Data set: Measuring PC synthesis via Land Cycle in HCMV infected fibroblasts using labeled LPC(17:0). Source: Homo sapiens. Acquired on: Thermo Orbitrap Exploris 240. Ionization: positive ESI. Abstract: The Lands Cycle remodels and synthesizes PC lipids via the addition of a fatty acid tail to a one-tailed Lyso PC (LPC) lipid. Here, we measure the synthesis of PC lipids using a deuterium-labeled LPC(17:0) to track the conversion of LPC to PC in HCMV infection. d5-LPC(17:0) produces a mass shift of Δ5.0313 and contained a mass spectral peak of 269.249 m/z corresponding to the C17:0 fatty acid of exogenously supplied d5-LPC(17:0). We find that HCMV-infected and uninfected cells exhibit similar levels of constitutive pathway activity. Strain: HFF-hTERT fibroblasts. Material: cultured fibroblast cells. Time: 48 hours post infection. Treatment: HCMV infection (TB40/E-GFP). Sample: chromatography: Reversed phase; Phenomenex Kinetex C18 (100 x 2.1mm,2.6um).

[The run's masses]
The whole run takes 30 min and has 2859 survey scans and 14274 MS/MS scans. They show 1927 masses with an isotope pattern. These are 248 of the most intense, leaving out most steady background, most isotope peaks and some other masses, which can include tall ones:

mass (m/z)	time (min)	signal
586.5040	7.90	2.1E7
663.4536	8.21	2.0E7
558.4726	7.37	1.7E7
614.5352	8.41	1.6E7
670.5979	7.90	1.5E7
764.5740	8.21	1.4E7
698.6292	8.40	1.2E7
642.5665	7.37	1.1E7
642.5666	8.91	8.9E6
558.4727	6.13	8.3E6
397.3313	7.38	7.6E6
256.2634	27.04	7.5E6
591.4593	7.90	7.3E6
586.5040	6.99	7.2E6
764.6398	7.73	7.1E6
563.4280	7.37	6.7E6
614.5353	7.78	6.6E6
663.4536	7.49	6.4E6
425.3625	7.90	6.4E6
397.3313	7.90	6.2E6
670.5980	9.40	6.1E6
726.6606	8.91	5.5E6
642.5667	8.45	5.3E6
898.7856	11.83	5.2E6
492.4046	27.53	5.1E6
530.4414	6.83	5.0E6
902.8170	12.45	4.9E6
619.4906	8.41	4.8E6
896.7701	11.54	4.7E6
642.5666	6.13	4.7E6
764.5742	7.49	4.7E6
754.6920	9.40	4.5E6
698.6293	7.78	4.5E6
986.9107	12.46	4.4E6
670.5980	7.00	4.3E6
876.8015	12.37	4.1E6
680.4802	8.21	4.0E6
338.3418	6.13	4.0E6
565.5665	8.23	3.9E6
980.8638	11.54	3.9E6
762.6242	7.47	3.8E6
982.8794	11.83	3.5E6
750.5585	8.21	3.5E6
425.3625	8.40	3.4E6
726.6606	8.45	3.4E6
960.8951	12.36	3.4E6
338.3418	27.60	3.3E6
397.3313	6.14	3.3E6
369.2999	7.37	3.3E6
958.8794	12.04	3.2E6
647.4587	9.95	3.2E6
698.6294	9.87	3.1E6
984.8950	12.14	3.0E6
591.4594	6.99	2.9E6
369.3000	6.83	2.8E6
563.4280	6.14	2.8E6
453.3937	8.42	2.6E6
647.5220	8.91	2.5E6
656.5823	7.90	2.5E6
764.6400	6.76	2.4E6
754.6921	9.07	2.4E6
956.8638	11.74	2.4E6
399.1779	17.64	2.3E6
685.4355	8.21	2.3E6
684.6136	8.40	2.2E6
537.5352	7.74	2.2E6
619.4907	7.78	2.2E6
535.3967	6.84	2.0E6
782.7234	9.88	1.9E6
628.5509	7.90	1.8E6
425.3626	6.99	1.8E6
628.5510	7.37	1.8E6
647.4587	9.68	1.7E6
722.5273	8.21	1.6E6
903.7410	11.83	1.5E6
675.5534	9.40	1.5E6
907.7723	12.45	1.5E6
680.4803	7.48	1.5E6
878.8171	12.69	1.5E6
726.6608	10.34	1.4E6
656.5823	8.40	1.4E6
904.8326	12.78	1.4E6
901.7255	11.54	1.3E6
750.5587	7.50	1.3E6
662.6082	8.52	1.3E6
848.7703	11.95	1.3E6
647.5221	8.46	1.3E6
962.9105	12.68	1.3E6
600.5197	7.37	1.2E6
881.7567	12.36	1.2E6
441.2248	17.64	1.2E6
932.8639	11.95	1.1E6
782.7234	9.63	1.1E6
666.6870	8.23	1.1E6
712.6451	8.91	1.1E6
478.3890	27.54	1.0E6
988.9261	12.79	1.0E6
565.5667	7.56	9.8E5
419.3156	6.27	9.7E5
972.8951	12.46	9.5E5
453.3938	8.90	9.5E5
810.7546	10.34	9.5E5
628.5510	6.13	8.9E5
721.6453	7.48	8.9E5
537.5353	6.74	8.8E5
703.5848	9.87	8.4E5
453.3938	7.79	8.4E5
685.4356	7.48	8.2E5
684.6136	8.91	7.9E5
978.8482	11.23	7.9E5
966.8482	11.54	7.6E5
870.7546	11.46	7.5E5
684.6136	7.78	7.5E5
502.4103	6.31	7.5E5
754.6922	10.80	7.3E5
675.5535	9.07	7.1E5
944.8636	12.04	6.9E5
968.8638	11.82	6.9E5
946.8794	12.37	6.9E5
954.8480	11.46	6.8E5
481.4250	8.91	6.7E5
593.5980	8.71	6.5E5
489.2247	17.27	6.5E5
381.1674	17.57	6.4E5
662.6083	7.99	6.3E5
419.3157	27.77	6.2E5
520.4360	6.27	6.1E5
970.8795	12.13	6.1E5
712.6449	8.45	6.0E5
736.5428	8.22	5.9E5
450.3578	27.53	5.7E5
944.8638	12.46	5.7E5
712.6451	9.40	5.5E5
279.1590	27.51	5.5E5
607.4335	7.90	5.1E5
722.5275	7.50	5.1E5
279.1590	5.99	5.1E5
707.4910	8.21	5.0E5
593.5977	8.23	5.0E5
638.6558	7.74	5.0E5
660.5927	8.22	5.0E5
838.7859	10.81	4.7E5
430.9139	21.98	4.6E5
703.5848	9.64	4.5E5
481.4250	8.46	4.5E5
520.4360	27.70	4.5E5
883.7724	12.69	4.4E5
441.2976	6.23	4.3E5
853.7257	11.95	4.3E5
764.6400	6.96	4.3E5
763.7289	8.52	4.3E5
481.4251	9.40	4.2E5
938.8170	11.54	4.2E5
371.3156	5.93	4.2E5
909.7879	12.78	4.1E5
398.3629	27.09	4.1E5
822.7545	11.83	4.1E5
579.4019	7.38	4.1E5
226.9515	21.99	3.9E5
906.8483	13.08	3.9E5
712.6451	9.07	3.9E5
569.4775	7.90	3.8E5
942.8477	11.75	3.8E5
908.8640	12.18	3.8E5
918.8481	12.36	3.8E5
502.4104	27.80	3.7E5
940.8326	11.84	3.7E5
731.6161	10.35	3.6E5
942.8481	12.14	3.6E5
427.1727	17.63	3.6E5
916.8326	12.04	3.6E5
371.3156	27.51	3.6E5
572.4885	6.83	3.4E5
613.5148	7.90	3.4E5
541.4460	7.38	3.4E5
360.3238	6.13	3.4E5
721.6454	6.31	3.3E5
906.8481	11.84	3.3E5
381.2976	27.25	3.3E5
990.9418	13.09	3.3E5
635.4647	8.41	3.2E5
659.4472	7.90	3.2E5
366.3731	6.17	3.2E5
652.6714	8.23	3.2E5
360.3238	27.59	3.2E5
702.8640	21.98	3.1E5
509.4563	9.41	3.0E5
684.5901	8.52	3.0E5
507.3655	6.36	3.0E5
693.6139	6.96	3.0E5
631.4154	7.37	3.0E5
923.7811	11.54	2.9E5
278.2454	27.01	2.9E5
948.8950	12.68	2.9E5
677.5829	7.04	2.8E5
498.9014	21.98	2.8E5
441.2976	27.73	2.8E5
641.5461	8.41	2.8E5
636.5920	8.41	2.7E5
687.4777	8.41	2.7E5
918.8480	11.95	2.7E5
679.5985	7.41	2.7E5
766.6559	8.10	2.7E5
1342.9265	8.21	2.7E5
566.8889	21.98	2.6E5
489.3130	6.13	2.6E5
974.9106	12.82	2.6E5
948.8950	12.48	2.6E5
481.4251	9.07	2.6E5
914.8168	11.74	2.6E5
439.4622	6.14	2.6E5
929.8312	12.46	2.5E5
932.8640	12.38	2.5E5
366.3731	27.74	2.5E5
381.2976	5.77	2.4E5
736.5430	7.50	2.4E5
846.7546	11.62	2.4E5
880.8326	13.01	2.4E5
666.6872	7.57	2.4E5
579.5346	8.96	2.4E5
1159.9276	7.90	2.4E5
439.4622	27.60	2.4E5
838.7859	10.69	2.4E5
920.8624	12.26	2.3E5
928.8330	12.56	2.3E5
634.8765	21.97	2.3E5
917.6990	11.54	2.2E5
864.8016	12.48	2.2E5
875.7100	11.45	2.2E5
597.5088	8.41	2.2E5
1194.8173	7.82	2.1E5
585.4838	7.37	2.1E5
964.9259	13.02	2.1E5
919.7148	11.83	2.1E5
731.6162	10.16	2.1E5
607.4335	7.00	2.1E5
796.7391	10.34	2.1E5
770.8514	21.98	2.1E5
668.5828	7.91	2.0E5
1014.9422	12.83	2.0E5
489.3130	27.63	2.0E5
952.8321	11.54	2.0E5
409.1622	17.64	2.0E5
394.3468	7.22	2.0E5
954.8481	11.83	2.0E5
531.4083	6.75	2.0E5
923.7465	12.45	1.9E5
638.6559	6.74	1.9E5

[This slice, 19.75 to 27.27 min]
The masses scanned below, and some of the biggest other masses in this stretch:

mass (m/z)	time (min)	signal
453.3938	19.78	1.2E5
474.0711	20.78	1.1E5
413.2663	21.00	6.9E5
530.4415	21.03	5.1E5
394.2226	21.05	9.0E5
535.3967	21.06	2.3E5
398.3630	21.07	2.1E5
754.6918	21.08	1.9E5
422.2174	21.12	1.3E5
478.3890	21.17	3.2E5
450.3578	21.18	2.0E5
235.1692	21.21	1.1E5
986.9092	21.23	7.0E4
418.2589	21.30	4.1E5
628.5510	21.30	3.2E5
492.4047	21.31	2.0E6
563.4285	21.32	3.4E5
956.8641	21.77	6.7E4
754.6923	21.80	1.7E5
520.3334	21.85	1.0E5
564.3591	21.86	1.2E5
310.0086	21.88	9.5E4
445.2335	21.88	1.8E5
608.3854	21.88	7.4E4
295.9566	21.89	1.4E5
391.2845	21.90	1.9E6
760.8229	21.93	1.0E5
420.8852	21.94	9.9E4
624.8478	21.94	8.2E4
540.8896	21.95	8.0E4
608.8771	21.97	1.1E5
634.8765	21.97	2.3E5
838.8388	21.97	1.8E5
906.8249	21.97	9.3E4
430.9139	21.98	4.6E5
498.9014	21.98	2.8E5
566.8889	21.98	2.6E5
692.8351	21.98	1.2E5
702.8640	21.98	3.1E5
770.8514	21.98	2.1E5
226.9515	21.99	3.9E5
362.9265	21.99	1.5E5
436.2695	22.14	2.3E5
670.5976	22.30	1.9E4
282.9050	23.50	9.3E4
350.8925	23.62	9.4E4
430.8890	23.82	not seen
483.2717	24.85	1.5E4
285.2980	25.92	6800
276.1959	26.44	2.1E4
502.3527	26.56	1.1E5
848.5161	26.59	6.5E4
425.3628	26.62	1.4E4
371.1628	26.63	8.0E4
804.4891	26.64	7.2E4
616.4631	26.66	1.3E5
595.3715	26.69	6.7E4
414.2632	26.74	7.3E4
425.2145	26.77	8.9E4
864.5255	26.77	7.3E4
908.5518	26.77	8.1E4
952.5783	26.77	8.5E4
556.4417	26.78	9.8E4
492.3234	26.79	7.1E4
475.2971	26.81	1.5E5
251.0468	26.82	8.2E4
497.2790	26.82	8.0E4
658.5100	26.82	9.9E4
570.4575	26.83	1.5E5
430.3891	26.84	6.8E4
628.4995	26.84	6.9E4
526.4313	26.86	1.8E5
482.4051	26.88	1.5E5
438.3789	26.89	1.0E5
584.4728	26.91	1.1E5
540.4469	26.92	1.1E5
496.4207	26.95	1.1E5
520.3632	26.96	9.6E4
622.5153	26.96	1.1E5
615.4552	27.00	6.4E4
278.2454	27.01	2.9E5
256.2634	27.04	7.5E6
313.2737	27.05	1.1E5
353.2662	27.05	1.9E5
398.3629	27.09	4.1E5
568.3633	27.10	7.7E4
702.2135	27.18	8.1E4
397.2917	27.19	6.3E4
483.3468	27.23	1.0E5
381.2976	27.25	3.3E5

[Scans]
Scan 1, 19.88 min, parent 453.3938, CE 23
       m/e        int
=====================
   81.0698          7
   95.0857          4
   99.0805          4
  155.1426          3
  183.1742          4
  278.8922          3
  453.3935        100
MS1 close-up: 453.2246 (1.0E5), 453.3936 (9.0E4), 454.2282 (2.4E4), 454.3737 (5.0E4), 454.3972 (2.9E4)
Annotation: Ion formula probably C28H53O4+. The spectrum may be mixed.
Peaks: 81.0698 C6H9+ | 95.0857 C7H11+ | 99.0805 C6H11O+ | 155.1426 C10H19O+ | 183.1742 C12H23O+ | 453.3935 precursor

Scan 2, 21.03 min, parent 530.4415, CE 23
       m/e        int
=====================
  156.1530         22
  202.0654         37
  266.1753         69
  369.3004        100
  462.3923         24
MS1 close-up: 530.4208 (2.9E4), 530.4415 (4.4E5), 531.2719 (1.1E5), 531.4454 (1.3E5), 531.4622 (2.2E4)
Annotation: Ion formula C30H60NO6+; adduct and structure open.
Peaks: 266.1753 C15H24NO3+ | 369.3004 C22H41O4+ (C8H19NO2 lost)

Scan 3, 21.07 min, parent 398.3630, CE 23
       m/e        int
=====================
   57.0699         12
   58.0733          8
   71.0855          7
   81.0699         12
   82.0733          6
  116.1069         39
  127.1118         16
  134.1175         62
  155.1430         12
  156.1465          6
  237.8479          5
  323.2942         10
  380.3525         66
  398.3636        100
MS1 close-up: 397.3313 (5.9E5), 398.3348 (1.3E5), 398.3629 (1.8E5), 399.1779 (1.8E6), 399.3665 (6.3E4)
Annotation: A weak lead: FA 18:1 amide of diisopropanolamine, C24H47NO3, [M+H]+.
Peaks: 57.0699 C4H9+ | 71.0855 C5H11+ | 81.0699 C6H9+ | 116.1069 C6H14NO+ | 127.1118 C8H15O+ | 134.1175 C6H16NO2+ | 155.1430 C10H19O+ | 323.2942 C21H39O2+ (C3H9NO lost) | 380.3525 C24H46NO2+ (H2O lost) | 398.3636 precursor

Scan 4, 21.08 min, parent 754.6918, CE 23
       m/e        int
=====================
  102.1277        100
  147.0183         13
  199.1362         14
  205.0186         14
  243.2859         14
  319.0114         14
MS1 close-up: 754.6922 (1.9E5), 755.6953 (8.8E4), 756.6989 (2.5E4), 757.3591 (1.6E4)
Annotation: Ion formula probably C46H92NO6+.
Peaks: 199.1362 C14H17N+•

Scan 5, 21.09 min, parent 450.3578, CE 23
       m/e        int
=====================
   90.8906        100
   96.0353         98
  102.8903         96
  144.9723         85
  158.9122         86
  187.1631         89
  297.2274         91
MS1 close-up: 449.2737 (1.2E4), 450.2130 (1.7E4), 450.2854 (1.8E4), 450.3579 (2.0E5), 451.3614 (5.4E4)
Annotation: Ion formula probably C27H48NO4+. This scan alone may not settle the call. Some main peaks are unassigned, so the spectrum may be mixed.

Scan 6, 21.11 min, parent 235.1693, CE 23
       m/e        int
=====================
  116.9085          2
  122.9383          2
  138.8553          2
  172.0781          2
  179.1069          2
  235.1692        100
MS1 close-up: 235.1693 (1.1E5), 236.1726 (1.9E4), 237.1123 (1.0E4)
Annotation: Ion formula probably C15H23O2+. This scan alone may not settle the call.

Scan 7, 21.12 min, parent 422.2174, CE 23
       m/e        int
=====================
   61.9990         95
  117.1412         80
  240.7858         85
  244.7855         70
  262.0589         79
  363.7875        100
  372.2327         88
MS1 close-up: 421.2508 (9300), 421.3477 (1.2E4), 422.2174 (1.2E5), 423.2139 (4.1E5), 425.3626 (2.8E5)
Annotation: Ion formula probably C22H32NO7+. Another ion of the same compound would help confirm this. Some main peaks are unassigned, so the spectrum may be mixed.

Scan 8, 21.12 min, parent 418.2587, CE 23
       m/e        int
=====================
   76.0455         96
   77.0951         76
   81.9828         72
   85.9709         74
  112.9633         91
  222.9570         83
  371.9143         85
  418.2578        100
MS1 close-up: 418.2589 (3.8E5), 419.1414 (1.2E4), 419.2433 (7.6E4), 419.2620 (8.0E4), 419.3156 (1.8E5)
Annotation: Ion formula probably C24H36NO5+. Another ion of the same compound would help confirm this. Some main peaks are unassigned, so the spectrum may be mixed.

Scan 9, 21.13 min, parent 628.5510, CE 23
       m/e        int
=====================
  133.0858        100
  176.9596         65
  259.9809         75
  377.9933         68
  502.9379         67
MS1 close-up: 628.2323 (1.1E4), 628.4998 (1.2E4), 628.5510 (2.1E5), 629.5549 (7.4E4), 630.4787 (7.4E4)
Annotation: Ion formula probably C37H74NO6+. Some main peaks are unassigned, so the spectrum may be mixed.

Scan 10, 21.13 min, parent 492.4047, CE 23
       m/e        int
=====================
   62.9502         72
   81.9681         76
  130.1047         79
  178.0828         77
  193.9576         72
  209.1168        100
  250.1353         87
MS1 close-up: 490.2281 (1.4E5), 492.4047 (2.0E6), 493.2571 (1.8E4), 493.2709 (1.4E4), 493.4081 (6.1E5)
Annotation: Ion formula probably C30H54NO4+. This scan alone may not settle the call. Some main peaks are unassigned, so the spectrum may be mixed.

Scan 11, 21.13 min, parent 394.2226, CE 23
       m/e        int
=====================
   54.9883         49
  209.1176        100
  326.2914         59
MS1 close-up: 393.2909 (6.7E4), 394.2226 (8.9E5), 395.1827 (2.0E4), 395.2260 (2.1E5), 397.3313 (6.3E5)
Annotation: Ion formula probably C21H32NO6+. This scan alone may not settle the call.

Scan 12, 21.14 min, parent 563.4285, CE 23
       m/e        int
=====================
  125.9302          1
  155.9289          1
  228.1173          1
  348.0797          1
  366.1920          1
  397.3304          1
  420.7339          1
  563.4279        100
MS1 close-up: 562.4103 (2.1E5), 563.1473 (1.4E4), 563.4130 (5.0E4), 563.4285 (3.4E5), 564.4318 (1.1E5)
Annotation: Ion formula probably C32H60NaO6+. This scan alone may not settle the call.

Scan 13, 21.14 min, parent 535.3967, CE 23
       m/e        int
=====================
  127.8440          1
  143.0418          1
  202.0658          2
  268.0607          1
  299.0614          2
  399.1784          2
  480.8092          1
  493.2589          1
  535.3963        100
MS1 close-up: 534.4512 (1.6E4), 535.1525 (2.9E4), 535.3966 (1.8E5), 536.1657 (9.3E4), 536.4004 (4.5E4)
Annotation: Ion formula probably C30H56NaO6+. Another ion of the same compound would help confirm this.

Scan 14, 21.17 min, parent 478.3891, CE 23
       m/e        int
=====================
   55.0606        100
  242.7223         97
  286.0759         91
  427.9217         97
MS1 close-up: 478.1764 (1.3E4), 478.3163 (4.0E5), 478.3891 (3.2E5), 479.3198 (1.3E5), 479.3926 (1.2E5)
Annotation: Ion formula probably C29H52NO4+. This scan alone may not settle the call. Some main peaks are unassigned, so the spectrum may be mixed. The spectrum may be mixed.

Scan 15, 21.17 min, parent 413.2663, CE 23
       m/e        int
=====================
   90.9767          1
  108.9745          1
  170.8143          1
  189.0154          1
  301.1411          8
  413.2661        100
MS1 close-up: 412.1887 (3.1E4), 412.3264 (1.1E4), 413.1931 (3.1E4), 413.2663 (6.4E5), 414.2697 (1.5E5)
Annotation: Tentatively Diisooctyl phthalate, CC(C)CCCCCOC(=O)c1ccccc1C(=O)OCCCCCC(C)C or a related isomer (C24H38O4, [M+Na]+).
Peaks: 189.0154 C8H6NaO4+ | 301.1411 C16H22NaO4+ (C8H16 lost) | 413.2661 precursor

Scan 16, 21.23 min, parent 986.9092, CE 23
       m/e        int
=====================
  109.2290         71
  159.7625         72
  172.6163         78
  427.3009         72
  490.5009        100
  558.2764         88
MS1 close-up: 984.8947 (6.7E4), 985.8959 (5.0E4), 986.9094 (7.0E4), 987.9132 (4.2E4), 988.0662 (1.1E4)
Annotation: Ion formula probably C63H120NO6+. This scan alone may not settle the call. Some main peaks are unassigned, so the spectrum may be mixed.

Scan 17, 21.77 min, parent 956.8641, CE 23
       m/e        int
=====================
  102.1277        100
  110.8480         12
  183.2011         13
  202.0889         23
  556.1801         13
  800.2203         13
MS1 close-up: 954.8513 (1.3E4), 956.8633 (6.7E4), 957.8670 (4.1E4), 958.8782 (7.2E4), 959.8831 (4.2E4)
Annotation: Ion formula probably C61H114NO6+.

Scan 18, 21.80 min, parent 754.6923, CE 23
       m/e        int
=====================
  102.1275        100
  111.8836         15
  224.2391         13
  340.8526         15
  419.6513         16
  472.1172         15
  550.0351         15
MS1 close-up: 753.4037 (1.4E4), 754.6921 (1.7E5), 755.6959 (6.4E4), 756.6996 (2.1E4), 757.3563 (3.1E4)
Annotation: Ion formula probably C46H92NO6+.

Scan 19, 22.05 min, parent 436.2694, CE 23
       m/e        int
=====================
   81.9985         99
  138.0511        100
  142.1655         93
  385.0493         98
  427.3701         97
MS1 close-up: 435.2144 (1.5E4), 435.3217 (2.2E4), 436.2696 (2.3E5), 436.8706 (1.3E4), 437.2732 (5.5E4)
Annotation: Ion formula probably C24H38NO6+. Another ion of the same compound would help confirm this. Some main peaks are unassigned, so the spectrum may be mixed.

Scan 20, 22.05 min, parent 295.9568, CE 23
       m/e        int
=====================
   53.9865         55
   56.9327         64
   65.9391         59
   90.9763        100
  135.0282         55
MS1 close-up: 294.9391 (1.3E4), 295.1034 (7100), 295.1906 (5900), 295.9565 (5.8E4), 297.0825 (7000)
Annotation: Likely inorganic or metal-containing ion.

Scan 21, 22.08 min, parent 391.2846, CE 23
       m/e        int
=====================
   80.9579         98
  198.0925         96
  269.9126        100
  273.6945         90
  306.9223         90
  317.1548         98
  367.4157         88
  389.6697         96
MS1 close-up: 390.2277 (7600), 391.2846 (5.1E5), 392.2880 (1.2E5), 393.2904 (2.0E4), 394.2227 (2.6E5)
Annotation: Ion formula probably C24H39O4+. Another ion of the same compound would help confirm this. Some main peaks are unassigned, so the spectrum may be mixed.

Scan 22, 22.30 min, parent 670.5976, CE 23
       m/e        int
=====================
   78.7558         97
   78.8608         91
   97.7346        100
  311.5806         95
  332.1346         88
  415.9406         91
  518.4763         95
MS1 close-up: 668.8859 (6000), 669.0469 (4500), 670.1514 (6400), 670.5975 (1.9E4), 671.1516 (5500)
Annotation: Ion formula probably C40H80NO6+. This scan alone may not settle the call. Some main peaks are unassigned, so the spectrum may be mixed.

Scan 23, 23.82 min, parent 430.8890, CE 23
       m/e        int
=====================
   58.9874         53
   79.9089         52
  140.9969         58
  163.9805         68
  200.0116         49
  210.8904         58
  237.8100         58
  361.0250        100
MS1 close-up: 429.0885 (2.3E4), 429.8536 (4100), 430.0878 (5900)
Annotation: Likely inorganic or metal-containing ion.

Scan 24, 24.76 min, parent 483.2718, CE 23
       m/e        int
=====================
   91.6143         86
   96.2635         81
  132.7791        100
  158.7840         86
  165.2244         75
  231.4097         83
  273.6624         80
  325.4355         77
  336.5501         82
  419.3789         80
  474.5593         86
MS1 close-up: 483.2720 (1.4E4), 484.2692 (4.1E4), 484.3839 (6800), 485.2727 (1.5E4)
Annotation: Ion formula probably C27H40NaO6+. Another ion of the same compound would help confirm this. Some main peaks are unassigned, so the spectrum may be mixed.

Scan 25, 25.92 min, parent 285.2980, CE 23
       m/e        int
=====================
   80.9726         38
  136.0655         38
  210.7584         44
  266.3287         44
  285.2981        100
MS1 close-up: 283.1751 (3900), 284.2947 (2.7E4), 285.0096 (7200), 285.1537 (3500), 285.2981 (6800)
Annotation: Ion formula probably C18H38NO+. What was isolated is the M+1 isotope of that ion. The spectrum may be mixed.

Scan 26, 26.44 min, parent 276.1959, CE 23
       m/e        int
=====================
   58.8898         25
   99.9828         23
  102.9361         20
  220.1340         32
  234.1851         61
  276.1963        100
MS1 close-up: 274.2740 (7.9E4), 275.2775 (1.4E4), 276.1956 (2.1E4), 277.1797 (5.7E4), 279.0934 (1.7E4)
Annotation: Ion formula C17H26NO2+; adduct and structure open.
Peaks: 220.1340 C13H18NO2+ (C4H8 lost) | 234.1851 C15H24NO+ (C2H2O lost) | 276.1963 precursor

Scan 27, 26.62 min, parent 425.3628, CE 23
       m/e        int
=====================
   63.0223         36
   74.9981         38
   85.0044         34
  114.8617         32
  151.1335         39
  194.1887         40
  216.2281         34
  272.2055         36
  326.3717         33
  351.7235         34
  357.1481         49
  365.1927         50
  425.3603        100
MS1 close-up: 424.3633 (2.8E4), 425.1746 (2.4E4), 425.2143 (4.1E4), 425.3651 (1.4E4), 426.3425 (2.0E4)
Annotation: Ion formula C26H49O4+; adduct and structure open. May be an in-source fragment. The spectrum may be mixed.

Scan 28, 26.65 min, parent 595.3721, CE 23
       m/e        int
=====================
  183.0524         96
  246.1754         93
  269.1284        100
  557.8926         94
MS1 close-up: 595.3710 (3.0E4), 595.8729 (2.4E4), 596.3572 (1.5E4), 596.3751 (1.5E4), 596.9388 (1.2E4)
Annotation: Likely multiply charged ion. Another ion of the same compound would help confirm this.

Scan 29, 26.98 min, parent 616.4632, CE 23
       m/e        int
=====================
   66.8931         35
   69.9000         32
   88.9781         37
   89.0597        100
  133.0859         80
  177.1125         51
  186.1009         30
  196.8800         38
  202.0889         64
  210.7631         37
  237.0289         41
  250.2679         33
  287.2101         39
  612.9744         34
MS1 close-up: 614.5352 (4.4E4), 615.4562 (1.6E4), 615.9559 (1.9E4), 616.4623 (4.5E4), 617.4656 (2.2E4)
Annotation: Ion formula C30H66NO11+; adduct and structure open. This scan alone may not settle the call.

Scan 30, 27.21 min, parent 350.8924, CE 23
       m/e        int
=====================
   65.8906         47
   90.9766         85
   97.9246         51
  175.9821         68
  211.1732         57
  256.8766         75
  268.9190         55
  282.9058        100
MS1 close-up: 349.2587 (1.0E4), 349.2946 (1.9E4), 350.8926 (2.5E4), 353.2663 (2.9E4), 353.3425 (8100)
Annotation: Likely inorganic or metal-containing ion.

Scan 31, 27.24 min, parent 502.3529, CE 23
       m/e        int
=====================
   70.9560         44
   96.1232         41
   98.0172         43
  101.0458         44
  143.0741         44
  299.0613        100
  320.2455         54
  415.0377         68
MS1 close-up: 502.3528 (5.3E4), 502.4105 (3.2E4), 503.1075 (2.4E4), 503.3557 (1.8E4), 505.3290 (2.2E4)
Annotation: Likely siloxane background ion. This scan alone may not settle the call.

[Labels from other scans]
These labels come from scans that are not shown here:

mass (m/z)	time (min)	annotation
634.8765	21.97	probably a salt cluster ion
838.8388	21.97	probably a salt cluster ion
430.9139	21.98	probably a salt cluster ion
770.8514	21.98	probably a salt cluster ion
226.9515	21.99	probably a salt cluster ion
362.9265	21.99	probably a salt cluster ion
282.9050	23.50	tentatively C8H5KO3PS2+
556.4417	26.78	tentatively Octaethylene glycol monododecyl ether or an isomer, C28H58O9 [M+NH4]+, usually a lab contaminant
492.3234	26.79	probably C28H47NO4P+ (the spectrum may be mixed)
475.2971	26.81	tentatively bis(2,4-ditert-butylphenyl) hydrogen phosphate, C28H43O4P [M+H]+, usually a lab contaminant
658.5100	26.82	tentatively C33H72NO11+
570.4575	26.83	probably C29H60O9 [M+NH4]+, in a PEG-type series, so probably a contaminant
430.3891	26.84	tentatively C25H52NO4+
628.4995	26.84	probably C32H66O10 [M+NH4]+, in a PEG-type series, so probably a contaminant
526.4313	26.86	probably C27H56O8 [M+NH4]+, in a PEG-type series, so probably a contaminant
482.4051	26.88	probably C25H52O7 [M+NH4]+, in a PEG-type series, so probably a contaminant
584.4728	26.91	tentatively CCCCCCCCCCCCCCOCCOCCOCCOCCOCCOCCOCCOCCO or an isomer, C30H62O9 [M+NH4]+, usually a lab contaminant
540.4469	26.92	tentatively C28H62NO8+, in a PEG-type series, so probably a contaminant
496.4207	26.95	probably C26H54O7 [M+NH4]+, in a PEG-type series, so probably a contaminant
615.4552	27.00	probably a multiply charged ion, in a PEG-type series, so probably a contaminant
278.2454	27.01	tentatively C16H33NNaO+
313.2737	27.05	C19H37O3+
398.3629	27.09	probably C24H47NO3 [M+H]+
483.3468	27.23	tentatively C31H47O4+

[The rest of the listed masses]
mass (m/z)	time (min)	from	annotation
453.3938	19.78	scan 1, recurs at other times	tentatively C28H53O4+ (the spectrum may be mixed) (perhaps background, or a peak's tail)
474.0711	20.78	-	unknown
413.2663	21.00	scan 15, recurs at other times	tentatively Diisooctyl phthalate or an isomer, C24H38O4 [M+Na]+, usually a lab contaminant (perhaps background, or a peak's tail)
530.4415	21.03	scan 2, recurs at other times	C30H60NO6+ (perhaps background, or a peak's tail)
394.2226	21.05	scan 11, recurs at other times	tentatively C21H32NO6+ (perhaps background, or a peak's tail)
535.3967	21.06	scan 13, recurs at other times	tentatively C30H56NaO6+ (perhaps background, or a peak's tail)
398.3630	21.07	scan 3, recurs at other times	tentatively FA 18:1 amide of diisopropanolamine, C24H47NO3 [M+H]+, usually a lab contaminant (perhaps background, or a peak's tail)
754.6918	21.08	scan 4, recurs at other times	tentatively C46H92NO6+ (perhaps background, or a peak's tail)
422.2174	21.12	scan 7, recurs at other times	tentatively C22H32NO7+ (the spectrum may be mixed) (perhaps background, or a peak's tail)
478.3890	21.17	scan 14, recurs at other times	tentatively C29H52NO4+ (the spectrum may be mixed) (perhaps background, or a peak's tail)
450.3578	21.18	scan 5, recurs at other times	tentatively C27H48NO4+ (the spectrum may be mixed) (perhaps background, or a peak's tail)
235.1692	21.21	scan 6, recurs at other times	tentatively C15H23O2+ (perhaps background, or a peak's tail)
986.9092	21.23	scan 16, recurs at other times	tentatively C63H120NO6+ (the spectrum may be mixed) (perhaps background, or a peak's tail)
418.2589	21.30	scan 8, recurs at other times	tentatively C24H36NO5+ (the spectrum may be mixed) (perhaps background, or a peak's tail)
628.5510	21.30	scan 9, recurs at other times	tentatively C37H74NO6+ (the spectrum may be mixed) (perhaps background, or a peak's tail)
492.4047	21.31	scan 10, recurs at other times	tentatively C30H54NO4+ (the spectrum may be mixed) (perhaps background, or a peak's tail)
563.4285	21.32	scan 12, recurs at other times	tentatively C32H60NaO6+ (perhaps background, or a peak's tail)
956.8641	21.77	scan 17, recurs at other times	tentatively C61H114NO6+ (perhaps background, or a peak's tail)
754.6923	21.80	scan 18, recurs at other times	tentatively C46H92NO6+ (perhaps background, or a peak's tail)
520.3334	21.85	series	probably a PEG-type polymer or detergent, one of a series 44.026 Da apart in neutral mass
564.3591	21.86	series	probably a PEG-type polymer or detergent, one of a series 44.026 Da apart in neutral mass
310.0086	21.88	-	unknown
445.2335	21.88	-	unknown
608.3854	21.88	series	probably a PEG-type polymer or detergent, one of a series 44.026 Da apart in neutral mass
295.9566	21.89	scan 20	probably an inorganic or metal-containing ion
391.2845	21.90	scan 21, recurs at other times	tentatively C24H39O4+ (the spectrum may be mixed) (perhaps background, or a peak's tail)
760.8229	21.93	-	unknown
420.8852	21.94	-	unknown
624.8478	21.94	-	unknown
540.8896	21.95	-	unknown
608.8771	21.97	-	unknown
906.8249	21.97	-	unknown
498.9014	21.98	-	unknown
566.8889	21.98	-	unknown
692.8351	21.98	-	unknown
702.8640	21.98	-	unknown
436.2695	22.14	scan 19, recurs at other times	tentatively C24H38NO6+ (the spectrum may be mixed) (perhaps background, or a peak's tail)
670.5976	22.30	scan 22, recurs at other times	tentatively C40H80NO6+ (the spectrum may be mixed) (perhaps background, or a peak's tail)
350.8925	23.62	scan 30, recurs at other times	probably an inorganic or metal-containing ion (perhaps background, or a peak's tail)
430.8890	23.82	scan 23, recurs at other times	probably an inorganic or metal-containing ion (not in the survey scan, so doubtful) (perhaps background, or a peak's tail)
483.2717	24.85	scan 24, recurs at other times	tentatively C27H40NaO6+ (the spectrum may be mixed) (perhaps background, or a peak's tail)
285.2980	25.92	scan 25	perhaps an isotope peak of C18H38NO+
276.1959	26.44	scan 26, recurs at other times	C17H26NO2+ (perhaps background, or a peak's tail)
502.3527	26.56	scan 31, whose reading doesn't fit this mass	unknown
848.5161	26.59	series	probably a PEG-type polymer or detergent, one of a series 44.026 Da apart in neutral mass
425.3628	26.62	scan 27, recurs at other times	probably C26H49O4+ (the spectrum may be mixed) (perhaps background, or a peak's tail)
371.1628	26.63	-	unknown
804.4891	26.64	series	probably a PEG-type polymer or detergent, one of a series 44.026 Da apart in neutral mass
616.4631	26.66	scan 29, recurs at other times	probably C30H66NO11+ (perhaps background, or a peak's tail)
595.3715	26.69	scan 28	probably a multiply charged ion, in a PEG-type series, so probably a contaminant
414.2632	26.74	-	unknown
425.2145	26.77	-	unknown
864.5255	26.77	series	probably a PEG-type polymer or detergent, one of a series 44.026 Da apart in neutral mass
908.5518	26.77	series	probably a PEG-type polymer or detergent, one of a series 44.026 Da apart in neutral mass
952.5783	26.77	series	probably a PEG-type polymer or detergent, one of a series 44.026 Da apart in neutral mass
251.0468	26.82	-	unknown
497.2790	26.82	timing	probably [M+Na]+ of the molecule that gives 475.2971 (C28H43O4P), usually a lab contaminant
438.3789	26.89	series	probably a PEG-type polymer or detergent, one of a series 44.026 Da apart in neutral mass
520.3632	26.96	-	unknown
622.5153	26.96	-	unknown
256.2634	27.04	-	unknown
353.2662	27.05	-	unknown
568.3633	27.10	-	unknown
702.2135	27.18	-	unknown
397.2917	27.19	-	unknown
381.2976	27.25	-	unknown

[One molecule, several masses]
- At 26.81 min, 2 masses probably come from one molecule, tentatively bis(2,4-ditert-butylphenyl) hydrogen phosphate (C28H43O4P), usually a lab contaminant: 475.2971 [M+H]+ and 497.2790 [M+Na]+.